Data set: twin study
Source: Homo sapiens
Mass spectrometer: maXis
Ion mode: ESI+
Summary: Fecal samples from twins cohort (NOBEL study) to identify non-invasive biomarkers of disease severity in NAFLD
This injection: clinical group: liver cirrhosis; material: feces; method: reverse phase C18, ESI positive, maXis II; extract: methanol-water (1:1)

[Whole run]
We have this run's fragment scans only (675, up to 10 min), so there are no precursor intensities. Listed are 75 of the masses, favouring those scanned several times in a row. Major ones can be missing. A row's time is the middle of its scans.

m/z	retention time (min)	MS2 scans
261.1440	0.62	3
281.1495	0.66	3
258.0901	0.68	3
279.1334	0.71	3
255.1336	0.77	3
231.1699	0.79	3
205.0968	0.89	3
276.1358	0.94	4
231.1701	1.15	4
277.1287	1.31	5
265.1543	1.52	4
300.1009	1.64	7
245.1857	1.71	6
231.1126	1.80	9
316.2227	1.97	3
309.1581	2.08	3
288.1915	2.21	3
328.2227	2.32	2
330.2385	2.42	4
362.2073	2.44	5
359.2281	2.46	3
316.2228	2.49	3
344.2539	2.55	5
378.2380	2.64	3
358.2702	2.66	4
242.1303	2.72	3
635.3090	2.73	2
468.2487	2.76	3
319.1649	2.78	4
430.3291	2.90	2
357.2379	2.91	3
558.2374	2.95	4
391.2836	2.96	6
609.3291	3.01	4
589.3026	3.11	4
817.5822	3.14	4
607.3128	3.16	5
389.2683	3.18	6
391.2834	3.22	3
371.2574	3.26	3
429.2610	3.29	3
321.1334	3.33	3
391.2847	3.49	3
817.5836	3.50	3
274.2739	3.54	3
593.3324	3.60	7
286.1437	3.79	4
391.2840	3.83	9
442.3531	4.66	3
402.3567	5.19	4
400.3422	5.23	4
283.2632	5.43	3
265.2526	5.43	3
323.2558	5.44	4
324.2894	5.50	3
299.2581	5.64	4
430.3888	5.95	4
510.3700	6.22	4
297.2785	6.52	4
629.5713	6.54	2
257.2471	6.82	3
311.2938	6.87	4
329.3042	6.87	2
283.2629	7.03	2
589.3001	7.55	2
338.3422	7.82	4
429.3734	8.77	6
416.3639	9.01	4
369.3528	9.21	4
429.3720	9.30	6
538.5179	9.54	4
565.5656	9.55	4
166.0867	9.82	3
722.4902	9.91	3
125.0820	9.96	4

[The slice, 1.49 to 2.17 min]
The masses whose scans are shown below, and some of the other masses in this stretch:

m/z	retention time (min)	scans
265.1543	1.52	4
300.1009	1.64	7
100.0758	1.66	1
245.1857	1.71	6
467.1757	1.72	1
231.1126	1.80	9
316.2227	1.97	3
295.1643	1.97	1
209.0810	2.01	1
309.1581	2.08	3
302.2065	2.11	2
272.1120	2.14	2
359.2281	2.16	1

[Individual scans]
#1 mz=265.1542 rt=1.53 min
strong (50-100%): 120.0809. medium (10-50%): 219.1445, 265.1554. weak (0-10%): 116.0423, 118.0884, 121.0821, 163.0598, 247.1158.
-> [M+H]+ of C14H20N2O3; a weak lead is Phenylalanylvaline, CC(C)C(NC(=O)C(N)Cc1ccccc1)C(=O)O or something close to it. A better scan would help confirm this. Estimated probability 0.54.
Assigned peaks:
- m/z 120.0809 C8H10N+
- m/z 265.1554 precursor
Ranked candidates for C14H20N2O3 [M+H]+:
- Phenylalanylvaline, CC(C)C(NC(=O)C(N)Cc1ccccc1)C(=O)O, p=0.31
- something else, p=0.69

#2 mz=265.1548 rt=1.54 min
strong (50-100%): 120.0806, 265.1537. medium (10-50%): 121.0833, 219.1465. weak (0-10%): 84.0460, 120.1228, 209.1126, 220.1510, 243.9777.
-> Likely formula C14H20N2O3 ([M+H]+, ion C14H21N2O3+). A better scan would help confirm this. Estimated probability 0.72.
Assigned peaks:
- m/z 120.0806 C8H10N+
- m/z 265.1537 precursor

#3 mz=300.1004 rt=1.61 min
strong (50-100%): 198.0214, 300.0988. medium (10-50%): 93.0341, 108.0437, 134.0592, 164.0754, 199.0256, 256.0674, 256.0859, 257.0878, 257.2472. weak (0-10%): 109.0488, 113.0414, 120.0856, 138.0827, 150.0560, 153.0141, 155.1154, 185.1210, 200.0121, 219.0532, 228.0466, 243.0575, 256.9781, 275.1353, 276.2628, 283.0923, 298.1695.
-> Likely formula C12H17N3O4S ([M+H]+, ion C12H18N3O4S+). Estimated probability 0.80.
Assigned peaks:
- m/z 93.0341 C6H5O+
- m/z 108.0437 C6H6NO+
- m/z 113.0414 C6H9S+
- m/z 134.0592 C8H8NO+
- m/z 198.0214 C8H8NO3S+
- m/z 200.0121 C6H6N3O3S+
- m/z 256.0859 C11H16N2O3S+•
- m/z 300.0988 precursor

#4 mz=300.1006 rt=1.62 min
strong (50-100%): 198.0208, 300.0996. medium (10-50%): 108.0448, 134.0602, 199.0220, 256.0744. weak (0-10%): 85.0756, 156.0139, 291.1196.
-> Likely formula C12H17N3O4S ([M+H]+, ion C12H18N3O4S+). Estimated probability 0.83. Class: Benzene and substituted derivatives.
Assigned peaks:
- m/z 85.0756 C4H9N2+
- m/z 108.0448 C6H6NO+
- m/z 134.0602 C8H8NO+
- m/z 198.0208 C8H8NO3S+
- m/z 256.0744 C10H14N3O3S+ loss of C2H4O
- m/z 300.0996 precursor

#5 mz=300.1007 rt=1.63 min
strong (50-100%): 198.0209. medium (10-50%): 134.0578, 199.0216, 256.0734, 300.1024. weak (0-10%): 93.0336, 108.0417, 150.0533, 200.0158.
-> Likely formula C12H17N3O4S ([M+H]+, ion C12H18N3O4S+). Estimated probability 0.84. Class: Benzene and substituted derivatives.
Assigned peaks:
- m/z 93.0336 C6H5O+
- m/z 198.0209 C8H8NO3S+
- m/z 200.0158 C11H6NOS+
- m/z 256.0734 C10H14N3O3S+ loss of C2H4O
- m/z 300.1024 precursor

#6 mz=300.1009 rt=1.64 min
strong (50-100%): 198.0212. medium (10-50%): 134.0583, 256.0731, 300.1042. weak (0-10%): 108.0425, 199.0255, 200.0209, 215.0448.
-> Likely formula C12H17N3O4S ([M+H]+, ion C12H18N3O4S+). Estimated probability 0.84. Class: Benzene and substituted derivatives.
Assigned peaks:
- m/z 198.0212 C8H8NO3S+
- m/z 256.0731 C10H14N3O3S+ loss of C2H4O

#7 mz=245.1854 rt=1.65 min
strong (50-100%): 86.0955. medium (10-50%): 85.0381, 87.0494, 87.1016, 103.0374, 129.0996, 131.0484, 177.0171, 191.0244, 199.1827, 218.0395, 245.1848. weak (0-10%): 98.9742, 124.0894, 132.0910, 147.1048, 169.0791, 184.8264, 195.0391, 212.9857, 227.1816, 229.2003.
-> Likely formula C12H24N2O3 ([M+H]+, ion C12H25N2O3+).

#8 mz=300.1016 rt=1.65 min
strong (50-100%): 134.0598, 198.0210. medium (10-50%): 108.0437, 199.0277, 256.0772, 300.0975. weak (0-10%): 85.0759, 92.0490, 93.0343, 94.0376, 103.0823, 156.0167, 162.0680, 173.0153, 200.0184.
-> Likely formula C12H17N3O4S ([M+H]+, ion C12H18N3O4S+). Estimated probability 0.83.
Assigned peaks:
- m/z 85.0759 C4H9N2+
- m/z 92.0490 C6H6N+
- m/z 108.0437 C6H6NO+
- m/z 134.0598 C8H8NO+
- m/z 173.0153 C9H5N2S+
- m/z 198.0210 C8H8NO3S+
- m/z 300.0975 precursor

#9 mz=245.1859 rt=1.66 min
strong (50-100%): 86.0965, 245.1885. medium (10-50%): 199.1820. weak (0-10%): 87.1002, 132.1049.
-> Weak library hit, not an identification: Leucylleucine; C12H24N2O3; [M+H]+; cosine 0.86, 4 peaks. Tentative formulas, best first: C12H25N2O3+ 0.22. Small ions: 86.0965 C5H12N+. Possible markers: 86.0965 (leucine or isoleucine immonium).

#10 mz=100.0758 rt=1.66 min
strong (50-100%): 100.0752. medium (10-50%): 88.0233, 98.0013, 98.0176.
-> Best ion formula, uncertain: C5H10NO+.

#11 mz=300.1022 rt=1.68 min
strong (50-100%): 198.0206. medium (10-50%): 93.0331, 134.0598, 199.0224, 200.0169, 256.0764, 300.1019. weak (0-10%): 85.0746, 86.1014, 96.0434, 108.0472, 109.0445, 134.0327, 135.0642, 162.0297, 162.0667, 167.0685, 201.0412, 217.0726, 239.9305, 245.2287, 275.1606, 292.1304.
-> Likely formula C12H17N3O4S ([M+H]+, ion C12H18N3O4S+). Estimated probability 0.82. Class: Benzene and substituted derivatives.
Assigned peaks:
- m/z 93.0331 C6H5O+
- m/z 96.0434 C5H6NO+
- m/z 108.0472 C3H10NOS+
- m/z 134.0598 C8H8NO+
- m/z 162.0297 C7H4N3O2+
- m/z 198.0206 C8H8NO3S+
- m/z 200.0169 C11H6NOS+
- m/z 300.1019 precursor

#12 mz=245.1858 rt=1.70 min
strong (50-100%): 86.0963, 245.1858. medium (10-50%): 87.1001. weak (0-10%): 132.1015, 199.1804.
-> [M+H]+ of C12H24N2O3; probably H-Ile-Leu-OH, CCC(C)C(N)C(=O)NC(CC(C)C)C(=O)O or a near isomer. Estimated probability 0.79.
Assigned peaks:
- m/z 86.0963 C5H12N+
- m/z 132.1015 C6H14NO2+
- m/z 199.1804 C11H23N2O+ loss of CH2O2
- m/z 245.1858 precursor

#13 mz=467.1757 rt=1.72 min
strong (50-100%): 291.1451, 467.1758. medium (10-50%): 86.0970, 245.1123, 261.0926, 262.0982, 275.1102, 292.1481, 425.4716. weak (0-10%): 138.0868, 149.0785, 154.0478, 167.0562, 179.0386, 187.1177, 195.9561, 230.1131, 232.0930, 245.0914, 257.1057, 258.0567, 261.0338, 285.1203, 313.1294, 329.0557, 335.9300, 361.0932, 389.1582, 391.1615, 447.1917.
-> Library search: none. Formula: undetermined. Mass differences fit C6H8O6 to 291.1451. Small ions: 86.0970 C5H12N+. Possible markers: 86.0970 (leucine or isoleucine immonium).

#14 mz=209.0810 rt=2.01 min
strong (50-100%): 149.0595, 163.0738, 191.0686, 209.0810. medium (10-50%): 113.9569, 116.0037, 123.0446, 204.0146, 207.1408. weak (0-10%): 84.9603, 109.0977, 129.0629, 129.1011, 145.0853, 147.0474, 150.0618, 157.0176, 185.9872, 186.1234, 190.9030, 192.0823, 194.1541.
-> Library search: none. Formula: undetermined. Mass differences fit C2H4O2 to 149.0595. Small ions: 123.0446 C7H7O2+.

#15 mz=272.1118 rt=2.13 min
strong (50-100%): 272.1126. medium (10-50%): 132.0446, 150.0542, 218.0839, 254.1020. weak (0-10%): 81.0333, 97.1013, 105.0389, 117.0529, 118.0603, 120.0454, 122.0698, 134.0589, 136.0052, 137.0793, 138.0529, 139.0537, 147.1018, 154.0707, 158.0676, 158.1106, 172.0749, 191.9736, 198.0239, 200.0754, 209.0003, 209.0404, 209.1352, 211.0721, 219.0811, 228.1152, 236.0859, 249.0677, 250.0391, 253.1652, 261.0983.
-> Likely formula C12H17NO6 ([M+H]+, ion C12H18NO6+).

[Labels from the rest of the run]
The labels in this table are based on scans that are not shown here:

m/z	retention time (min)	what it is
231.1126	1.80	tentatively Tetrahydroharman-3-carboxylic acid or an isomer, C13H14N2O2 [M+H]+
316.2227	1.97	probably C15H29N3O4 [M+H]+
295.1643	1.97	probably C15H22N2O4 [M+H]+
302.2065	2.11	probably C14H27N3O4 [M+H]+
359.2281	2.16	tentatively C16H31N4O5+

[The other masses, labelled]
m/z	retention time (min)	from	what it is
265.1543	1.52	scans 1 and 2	tentatively Phenylalanylvaline or an isomer, C14H20N2O3 [M+H]+
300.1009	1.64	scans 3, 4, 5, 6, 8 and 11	probably C12H17N3O4S [M+H]+
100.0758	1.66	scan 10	tentatively C5H10NO+
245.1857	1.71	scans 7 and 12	likely H-Ile-Leu-OH or an isomer, C12H24N2O3 [M+H]+
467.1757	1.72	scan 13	unknown
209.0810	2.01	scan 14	unknown
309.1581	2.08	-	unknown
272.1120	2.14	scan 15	probably C12H17NO6 [M+H]+